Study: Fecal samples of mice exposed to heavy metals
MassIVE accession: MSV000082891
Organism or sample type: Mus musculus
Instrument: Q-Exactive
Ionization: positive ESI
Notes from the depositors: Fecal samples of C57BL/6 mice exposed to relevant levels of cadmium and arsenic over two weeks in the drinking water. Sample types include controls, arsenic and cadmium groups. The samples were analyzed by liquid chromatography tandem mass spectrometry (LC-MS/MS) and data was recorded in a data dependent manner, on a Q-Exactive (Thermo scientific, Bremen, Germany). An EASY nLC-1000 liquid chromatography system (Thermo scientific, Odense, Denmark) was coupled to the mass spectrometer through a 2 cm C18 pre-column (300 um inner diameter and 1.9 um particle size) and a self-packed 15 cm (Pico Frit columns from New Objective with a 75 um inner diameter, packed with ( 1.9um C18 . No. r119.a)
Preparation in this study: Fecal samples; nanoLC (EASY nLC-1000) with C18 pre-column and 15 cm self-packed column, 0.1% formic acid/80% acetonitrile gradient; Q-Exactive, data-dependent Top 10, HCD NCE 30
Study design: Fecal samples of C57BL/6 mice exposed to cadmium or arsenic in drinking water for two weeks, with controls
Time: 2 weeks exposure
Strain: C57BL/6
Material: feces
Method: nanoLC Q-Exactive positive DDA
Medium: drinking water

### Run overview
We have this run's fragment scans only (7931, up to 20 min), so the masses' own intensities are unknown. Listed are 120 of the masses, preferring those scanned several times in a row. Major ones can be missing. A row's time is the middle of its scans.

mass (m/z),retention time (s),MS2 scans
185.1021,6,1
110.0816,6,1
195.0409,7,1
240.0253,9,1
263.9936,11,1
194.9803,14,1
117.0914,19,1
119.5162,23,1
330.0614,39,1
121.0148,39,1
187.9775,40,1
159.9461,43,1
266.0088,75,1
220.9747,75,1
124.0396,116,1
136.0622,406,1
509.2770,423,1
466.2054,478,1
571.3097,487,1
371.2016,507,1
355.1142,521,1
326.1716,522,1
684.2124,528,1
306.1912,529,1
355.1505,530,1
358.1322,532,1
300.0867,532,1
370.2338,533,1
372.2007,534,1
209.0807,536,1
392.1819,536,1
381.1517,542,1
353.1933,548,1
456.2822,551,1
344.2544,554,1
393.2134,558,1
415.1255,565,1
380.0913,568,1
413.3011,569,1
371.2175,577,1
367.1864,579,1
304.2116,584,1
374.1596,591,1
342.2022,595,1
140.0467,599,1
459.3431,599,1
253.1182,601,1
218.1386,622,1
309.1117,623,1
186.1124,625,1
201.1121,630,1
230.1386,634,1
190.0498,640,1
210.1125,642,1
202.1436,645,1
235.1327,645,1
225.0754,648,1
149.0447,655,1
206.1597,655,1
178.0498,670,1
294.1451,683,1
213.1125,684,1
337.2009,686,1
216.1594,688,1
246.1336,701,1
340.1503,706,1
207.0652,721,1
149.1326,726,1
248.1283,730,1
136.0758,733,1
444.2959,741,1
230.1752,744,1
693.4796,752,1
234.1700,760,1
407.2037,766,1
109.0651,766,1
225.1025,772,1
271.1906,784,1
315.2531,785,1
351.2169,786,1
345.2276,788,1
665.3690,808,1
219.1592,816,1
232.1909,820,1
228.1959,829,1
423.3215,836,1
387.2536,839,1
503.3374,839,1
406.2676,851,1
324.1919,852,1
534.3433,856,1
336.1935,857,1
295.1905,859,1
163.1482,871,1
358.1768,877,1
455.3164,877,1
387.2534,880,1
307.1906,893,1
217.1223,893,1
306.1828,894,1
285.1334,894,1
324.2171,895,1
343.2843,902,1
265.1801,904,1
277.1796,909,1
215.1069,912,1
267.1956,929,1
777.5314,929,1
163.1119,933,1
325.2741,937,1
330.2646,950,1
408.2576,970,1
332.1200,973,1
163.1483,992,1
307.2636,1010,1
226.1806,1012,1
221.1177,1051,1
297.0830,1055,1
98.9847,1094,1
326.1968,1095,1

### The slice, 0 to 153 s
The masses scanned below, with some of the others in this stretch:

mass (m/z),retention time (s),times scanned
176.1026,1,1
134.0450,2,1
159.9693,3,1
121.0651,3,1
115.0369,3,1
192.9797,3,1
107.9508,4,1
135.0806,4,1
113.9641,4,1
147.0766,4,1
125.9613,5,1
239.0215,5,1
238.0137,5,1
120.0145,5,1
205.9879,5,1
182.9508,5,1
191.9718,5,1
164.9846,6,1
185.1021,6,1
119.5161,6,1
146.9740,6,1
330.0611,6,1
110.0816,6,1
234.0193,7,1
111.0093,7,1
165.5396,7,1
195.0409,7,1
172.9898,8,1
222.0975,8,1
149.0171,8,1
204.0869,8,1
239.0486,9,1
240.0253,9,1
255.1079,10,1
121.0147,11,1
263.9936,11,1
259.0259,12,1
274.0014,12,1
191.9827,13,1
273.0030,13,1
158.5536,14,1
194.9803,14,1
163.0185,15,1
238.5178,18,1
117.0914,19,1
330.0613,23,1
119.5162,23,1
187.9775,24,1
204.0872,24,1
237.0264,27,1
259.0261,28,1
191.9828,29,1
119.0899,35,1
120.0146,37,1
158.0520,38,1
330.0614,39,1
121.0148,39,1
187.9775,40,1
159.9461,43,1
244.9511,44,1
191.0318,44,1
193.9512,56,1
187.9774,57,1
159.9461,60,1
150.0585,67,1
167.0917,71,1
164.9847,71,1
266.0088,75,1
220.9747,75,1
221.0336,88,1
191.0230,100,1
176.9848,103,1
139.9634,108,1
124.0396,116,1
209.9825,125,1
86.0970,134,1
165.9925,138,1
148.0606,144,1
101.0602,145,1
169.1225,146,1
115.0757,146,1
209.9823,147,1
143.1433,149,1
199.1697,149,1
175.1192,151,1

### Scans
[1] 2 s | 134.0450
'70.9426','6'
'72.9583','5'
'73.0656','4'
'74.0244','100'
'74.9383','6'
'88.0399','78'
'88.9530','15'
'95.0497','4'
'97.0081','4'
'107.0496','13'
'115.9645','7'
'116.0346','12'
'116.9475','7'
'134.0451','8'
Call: Likely Aspartic acid, NC(CC(=O)O)C(=O)O (C4H7NO4, [M+H]+).
Peak assignments:
- 74.0244: C2H4NO2+ (loss of C2H4O2)
- 88.0399: C3H6NO2+ (loss of CH2O2)
- 116.0346: C4H6NO3+ (loss of H2O)
- 134.0451: C4H8NO4+ (precursor)
Structure candidates for C4H7NO4 [M+H]+, most likely first:
- Aspartic acid, NC(CC(=O)O)C(=O)O 77%
- something else 23%

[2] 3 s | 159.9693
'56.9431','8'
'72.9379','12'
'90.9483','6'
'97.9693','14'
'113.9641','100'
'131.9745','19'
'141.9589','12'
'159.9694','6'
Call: Likely inorganic or metal-containing ion.

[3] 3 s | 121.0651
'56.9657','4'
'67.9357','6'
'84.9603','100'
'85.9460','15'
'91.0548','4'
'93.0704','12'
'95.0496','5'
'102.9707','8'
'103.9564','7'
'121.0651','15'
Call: Composition C8H9O+; not identified further. Possibly formed in the source. Much of the strong signal is not assigned to this ion.

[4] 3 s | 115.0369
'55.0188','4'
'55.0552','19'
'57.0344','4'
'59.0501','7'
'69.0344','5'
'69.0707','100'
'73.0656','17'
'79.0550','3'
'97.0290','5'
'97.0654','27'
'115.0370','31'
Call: Ion formula probably C3H8NaO3+. Another ion of the same compound would help confirm this. Much of the strong signal is not assigned to this ion.

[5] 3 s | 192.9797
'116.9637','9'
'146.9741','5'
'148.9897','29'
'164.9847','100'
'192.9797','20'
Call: Likely inorganic or metal-containing ion.

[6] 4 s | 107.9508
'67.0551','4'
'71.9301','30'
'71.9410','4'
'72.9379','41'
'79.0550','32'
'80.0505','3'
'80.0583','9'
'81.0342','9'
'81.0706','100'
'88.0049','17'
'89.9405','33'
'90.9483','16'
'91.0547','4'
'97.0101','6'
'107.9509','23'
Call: Reads as iron adduct ion (FeH4O3+).

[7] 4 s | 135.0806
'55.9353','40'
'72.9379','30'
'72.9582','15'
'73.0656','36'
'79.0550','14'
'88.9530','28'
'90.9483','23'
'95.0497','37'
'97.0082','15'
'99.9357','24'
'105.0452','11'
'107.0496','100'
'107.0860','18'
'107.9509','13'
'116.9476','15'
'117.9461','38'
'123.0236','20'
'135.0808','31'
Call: Composition C9H11O+; not identified further.

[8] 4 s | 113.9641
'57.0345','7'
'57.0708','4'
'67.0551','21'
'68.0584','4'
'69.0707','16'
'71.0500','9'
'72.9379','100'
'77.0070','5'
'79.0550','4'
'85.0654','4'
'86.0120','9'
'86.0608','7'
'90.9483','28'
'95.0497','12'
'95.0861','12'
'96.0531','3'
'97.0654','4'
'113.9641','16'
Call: Reads as iron adduct ion (FeC2H4NO+).

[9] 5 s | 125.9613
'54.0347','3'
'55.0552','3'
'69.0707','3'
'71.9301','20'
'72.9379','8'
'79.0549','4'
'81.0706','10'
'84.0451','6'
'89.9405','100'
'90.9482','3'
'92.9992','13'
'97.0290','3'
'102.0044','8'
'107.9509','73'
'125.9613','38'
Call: Likely inorganic or metal-containing ion.

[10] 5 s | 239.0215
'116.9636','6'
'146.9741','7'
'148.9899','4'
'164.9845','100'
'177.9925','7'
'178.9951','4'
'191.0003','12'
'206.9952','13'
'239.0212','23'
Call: Reads as iron adduct ion (FeC6H15O6+).

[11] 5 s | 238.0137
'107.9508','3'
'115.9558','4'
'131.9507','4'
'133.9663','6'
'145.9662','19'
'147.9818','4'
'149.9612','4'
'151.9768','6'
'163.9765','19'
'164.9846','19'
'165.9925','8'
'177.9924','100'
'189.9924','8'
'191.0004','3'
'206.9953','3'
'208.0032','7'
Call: Likely inorganic or metal-containing ion.

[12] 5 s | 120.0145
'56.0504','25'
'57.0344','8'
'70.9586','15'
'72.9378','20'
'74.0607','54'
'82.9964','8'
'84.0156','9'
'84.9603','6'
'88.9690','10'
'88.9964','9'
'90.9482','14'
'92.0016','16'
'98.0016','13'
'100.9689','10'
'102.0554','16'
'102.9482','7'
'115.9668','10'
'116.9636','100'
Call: Unknown.

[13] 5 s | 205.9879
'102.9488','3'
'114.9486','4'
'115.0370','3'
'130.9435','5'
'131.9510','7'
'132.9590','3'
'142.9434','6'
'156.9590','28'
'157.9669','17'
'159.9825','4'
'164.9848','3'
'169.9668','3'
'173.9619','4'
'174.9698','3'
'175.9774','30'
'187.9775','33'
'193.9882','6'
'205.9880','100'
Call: Likely inorganic or metal-containing ion.

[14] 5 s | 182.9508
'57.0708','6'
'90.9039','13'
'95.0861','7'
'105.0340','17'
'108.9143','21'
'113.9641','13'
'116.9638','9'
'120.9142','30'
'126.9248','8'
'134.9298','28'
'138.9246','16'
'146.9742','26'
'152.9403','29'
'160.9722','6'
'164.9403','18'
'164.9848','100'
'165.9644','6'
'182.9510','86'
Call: Likely inorganic or metal-containing ion.

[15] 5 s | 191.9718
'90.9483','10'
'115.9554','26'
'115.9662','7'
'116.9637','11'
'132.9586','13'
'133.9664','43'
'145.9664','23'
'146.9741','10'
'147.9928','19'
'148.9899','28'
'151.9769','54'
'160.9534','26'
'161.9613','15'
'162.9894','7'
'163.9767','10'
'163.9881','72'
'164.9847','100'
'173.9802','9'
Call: Likely inorganic or metal-containing ion.

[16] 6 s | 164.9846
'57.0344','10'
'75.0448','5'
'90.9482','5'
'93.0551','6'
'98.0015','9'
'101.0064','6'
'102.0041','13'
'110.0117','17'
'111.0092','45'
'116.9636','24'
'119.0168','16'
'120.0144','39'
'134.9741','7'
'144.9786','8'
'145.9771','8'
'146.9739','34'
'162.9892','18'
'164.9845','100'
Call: Neutral losses: H2O to 146.9739, HF to 144.9786, CH2O to 134.9741. Low-mass fragments fit 57.0344 C3H5O+.

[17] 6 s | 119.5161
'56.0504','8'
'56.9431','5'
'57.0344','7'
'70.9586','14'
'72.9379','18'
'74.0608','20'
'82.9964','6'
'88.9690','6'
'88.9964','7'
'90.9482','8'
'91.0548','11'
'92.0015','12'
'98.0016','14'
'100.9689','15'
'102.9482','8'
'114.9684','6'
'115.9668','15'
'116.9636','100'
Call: No confident match or formula.

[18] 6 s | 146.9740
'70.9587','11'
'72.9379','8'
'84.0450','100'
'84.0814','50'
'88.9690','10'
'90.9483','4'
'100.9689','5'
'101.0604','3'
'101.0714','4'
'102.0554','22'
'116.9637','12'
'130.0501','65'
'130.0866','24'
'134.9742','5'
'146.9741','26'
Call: Neutral losses: CH2O to 116.9637.

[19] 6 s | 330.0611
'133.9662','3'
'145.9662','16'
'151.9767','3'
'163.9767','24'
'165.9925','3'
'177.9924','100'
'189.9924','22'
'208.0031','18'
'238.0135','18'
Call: Reads as iron adduct ion (FeC9H22O9+).

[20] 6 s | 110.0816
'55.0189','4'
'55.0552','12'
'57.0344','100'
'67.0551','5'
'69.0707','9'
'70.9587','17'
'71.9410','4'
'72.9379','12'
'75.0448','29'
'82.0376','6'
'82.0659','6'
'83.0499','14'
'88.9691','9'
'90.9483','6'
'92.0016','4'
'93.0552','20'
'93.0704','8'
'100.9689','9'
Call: Tentatively Glycerol, OCC(O)CO (C3H8O3, [M+NH4]+).
Peak assignments:
- 57.0344: C3H5O+ (loss of 2 H2O + NH3)
- 75.0448: C3H7O2+ (loss of H2O + NH3)
- 93.0552: C3H9O3+ (loss of NH3)
Structure candidates for C3H8O3 [M+NH4]+, most likely first:
- Glycerol, OCC(O)CO 53%
- something else 47%

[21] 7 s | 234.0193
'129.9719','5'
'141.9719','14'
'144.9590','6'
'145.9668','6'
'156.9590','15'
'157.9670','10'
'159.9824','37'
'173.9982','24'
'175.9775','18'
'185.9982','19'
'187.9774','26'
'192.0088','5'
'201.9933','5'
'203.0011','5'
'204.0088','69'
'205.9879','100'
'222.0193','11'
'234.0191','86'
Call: Likely inorganic or metal-containing ion.

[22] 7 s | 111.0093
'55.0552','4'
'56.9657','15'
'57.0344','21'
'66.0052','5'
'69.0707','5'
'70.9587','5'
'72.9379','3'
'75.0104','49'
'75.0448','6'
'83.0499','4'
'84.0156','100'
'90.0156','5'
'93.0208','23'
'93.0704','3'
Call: Unknown.

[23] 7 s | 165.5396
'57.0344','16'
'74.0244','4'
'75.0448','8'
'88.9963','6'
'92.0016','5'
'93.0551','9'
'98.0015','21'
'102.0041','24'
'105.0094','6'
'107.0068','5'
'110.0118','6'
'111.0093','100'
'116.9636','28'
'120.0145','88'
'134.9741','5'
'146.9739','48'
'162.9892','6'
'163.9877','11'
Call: Unassigned.

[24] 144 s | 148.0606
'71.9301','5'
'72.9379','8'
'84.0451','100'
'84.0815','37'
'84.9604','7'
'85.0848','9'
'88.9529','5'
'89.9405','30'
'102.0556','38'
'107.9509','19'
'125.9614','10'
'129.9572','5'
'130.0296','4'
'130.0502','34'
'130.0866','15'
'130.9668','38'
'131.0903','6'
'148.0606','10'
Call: glutamic acid, NC(CCC(=O)O)C(=O)O; C5H9NO4, [M+H]+. No standard was run. Likely class: Carboxylic acids and derivatives.
Peak assignments:
- 84.0451: C4H6NO+ (loss of CH2O2 + H2O)
- 102.0556: C4H8NO2+ (loss of CH2O2)
- 130.0502: C5H8NO3+ (loss of H2O)
- 148.0606: C5H10NO4+ (precursor)
Structure candidates for C5H9NO4 [M+H]+, most likely first:
- glutamic acid, NC(CCC(=O)O)C(=O)O 94%
- something else 6%

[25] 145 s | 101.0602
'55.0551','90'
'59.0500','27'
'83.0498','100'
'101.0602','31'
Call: Composition C5H9O2+; not identified further. Likely class: Lactones. Possibly formed in the source.
Peak assignments:
- 55.0551: C4H7+ (loss of CH2O2)
- 59.0500: C3H7O+ (loss of C2H2O)
- 83.0498: C5H7O+ (loss of H2O)
- 101.0602: C5H9O2+ (precursor)

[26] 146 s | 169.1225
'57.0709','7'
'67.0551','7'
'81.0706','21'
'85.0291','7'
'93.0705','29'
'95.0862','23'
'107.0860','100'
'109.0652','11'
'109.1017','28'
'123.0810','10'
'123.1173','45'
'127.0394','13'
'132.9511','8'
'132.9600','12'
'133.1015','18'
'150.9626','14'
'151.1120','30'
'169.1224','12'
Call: Likely formula C10H16O2 ([M+H]+, ion C10H17O2+).
Peak assignments:
- 57.0709: C4H9+ (loss of C6H8O2)
- 67.0551: C5H7+ (loss of C5H10O2)
- 81.0706: C6H9+ (loss of C4H8O2)
- 85.0291: C4H5O2+ (loss of C6H12)
- 93.0705: C7H9+ (loss of C3H8O2)
- 95.0862: C7H11+ (loss of C3H6O2)
- 107.0860: C8H11+ (loss of C2H6O2)
- 109.0652: C7H9O+ (loss of C3H8O)
- 109.1017: C8H13+ (loss of C2H4O2)
- 123.0810: C8H11O+ (loss of C2H6O)
- 123.1173: C9H15+ (loss of CH2O2)
- 133.1015: C10H13+ (loss of 2 H2O)
- 151.1120: C10H15O+ (loss of H2O)
- 169.1224: C10H17O2+ (precursor)

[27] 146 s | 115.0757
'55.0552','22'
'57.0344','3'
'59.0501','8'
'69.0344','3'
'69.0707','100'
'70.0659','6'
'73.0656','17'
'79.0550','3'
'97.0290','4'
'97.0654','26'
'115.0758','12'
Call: Likely formula C6H10O2 ([M+H]+, ion C6H11O2+). Likely class: Lactones.
Peak assignments:
- 55.0552: C4H7+ (loss of C2H4O2)
- 59.0501: C3H7O+ (loss of C3H4O)
- 69.0707: C5H9+ (loss of CH2O2)
- 73.0656: C4H9O+ (loss of C2H2O)
- 97.0654: C6H9O+ (loss of H2O)
- 115.0758: C6H11O2+ (precursor)

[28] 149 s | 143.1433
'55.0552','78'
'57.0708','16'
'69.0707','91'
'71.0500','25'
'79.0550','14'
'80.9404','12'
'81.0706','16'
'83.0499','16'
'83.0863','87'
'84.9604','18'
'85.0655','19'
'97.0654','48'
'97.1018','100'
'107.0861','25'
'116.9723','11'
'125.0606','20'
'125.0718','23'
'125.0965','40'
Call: Likely formula C9H18O ([M+H]+, ion C9H19O+).
Peak assignments:
- 55.0552: C4H7+ (loss of C5H12O)
- 57.0708: C4H9+ (loss of C5H10O)
- 69.0707: C5H9+ (loss of C4H10O)
- 71.0500: C4H7O+ (loss of C5H12)
- 81.0706: C6H9+
- 83.0863: C6H11+ (loss of C3H8O)
- 85.0655: C5H9O+ (loss of C4H10)
- 97.1018: C7H13+ (loss of C2H6O)

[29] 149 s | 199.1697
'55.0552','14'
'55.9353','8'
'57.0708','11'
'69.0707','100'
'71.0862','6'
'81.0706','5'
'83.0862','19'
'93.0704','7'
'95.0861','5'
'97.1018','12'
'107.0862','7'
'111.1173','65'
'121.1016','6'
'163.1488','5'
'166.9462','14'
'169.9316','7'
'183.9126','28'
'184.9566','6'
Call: Likely formula C12H22O2 ([M+H]+, ion C12H23O2+).
Peak assignments:
- 55.0552: C4H7+ (loss of C8H16O2)
- 57.0708: C4H9+ (loss of C8H14O2)
- 69.0707: C5H9+ (loss of C7H14O2)
- 71.0862: C5H11+ (loss of C7H12O2)
- 81.0706: C6H9+ (loss of C6H14O2)
- 83.0862: C6H11+ (loss of C6H12O2)
- 93.0704: C7H9+
- 95.0861: C7H11+ (loss of C5H12O2)
- 97.1018: C7H13+ (loss of C5H10O2)
- 107.0862: C8H11+
- 111.1173: C8H15+ (loss of C4H8O2)
- 121.1016: C9H13+
- 163.1488: C12H19+ (loss of 2 H2O)

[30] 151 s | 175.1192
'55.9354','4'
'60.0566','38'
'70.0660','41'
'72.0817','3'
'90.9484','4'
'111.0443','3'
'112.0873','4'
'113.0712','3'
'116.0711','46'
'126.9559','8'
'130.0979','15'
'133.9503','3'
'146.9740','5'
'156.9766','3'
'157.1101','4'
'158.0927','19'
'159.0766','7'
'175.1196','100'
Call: [M+H]+ of C6H14N4O2. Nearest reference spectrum Arginine, N=C(N)NCCCC(N)C(=O)O; the fit is partial, so an isomer is as likely. Compound class: Organic acids and derivatives > Carboxylic acids and derivatives.
Peak assignments:
- 70.0660: C4H8N+ (loss of C2H7N3O2)
- 72.0817: C4H10N+ (loss of C2H5N3O2)
- 112.0873: C5H10N3+ (loss of CH5NO2)
- 113.0712: C5H9N2O+ (loss of CH6N2O)
- 116.0711: C5H10NO2+ (loss of CH5N3)
- 130.0979: C5H12N3O+ (loss of CH3NO)
- 158.0927: C6H12N3O2+ (loss of NH3)
- 175.1196: C6H15N4O2+ (precursor)

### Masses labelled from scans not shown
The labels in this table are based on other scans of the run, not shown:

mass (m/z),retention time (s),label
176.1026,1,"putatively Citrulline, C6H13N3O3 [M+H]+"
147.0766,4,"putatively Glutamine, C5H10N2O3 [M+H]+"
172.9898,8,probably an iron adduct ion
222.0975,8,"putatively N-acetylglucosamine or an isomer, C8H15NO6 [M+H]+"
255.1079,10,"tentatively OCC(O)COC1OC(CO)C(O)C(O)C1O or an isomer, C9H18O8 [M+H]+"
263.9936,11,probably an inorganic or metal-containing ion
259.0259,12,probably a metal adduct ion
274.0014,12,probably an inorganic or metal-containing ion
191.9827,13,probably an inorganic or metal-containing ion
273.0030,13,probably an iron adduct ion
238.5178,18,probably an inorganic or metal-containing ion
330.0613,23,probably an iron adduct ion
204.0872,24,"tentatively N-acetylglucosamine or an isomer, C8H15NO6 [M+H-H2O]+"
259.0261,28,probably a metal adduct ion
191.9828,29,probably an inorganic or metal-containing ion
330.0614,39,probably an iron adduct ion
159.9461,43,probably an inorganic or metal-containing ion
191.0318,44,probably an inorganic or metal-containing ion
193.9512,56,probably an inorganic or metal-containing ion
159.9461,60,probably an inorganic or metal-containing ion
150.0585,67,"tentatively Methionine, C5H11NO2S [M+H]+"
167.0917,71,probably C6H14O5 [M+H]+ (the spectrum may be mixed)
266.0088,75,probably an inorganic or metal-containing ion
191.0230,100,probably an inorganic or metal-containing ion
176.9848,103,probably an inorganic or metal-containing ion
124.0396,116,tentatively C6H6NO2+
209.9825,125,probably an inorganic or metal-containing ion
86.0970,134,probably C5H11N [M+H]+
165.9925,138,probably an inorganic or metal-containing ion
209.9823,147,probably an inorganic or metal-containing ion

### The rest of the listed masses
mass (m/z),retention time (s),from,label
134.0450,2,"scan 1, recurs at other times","likely Aspartic acid, C4H7NO4 [M+H]+ (perhaps background, or a peak's tail)"
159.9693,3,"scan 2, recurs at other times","probably an inorganic or metal-containing ion (perhaps background, or a peak's tail)"
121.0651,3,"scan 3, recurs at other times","probably C8H9O+ (the spectrum may be mixed) (perhaps background, or a peak's tail)"
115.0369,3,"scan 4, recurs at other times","tentatively C3H8NaO3+ (the spectrum may be mixed) (perhaps background, or a peak's tail)"
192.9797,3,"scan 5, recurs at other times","probably an inorganic or metal-containing ion (perhaps background, or a peak's tail)"
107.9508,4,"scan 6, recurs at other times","probably an iron adduct ion (perhaps background, or a peak's tail)"
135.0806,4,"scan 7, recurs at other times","probably C9H11O+ (perhaps background, or a peak's tail)"
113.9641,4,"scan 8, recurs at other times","probably an iron adduct ion (perhaps background, or a peak's tail)"
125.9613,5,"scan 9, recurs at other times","probably an inorganic or metal-containing ion (perhaps background, or a peak's tail)"
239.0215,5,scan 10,probably an iron adduct ion
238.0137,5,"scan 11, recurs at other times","probably an inorganic or metal-containing ion (perhaps background, or a peak's tail)"
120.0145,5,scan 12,unlabelled
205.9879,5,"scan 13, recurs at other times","probably an inorganic or metal-containing ion (perhaps background, or a peak's tail)"
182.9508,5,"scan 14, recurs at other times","probably an inorganic or metal-containing ion (perhaps background, or a peak's tail)"
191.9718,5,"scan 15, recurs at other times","probably an inorganic or metal-containing ion (perhaps background, or a peak's tail)"
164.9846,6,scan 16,unlabelled
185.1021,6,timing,probably [2M+H]+ of the molecule that gives 110.0816 (tentatively Glycerol)
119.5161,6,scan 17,unlabelled
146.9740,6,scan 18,unlabelled
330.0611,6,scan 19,probably an iron adduct ion
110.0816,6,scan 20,"tentatively Glycerol, C3H8O3 [M+NH4]+"
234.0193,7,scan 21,probably an inorganic or metal-containing ion
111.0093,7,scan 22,unlabelled
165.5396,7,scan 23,unlabelled
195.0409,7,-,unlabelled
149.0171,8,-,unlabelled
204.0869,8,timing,probably [M+H-H2O]+ of the molecule that gives 222.0975 (putatively N-acetylglucosamine or an isomer)
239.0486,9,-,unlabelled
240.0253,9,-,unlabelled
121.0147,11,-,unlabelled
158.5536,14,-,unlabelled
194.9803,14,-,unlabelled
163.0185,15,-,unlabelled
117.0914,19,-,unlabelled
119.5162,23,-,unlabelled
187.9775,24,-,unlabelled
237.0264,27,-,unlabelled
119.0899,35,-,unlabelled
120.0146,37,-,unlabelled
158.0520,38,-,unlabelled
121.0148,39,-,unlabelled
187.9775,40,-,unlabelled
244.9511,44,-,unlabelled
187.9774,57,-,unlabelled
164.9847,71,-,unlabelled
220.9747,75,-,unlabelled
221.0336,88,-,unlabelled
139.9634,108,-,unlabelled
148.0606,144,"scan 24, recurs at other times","glutamic acid, C5H9NO4 [M+H]+ (perhaps background, or a peak's tail)"
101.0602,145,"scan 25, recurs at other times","C5H9O2+ (perhaps background, or a peak's tail)"
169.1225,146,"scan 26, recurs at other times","probably C10H16O2 [M+H]+ (perhaps background, or a peak's tail)"
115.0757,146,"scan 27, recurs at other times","probably C6H10O2 [M+H]+ (perhaps background, or a peak's tail)"
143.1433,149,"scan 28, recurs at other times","probably C9H18O [M+H]+ (perhaps background, or a peak's tail)"
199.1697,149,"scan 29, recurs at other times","probably C12H22O2 [M+H]+ (perhaps background, or a peak's tail)"
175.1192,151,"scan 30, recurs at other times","tentatively Arginine or an isomer, C6H14N4O2 [M+H]+ (perhaps background, or a peak's tail)"

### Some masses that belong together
- At 6 s, 2 masses probably come from one molecule, tentatively Glycerol (C3H8O3): 110.0816 [M+NH4]+ and 185.1021 [2M+H]+.
- At 8 s, 2 masses probably come from one molecule, putatively N-acetylglucosamine or an isomer (C8H15NO6): 222.0975 [M+H]+ and 204.0869 [M+H-H2O]+.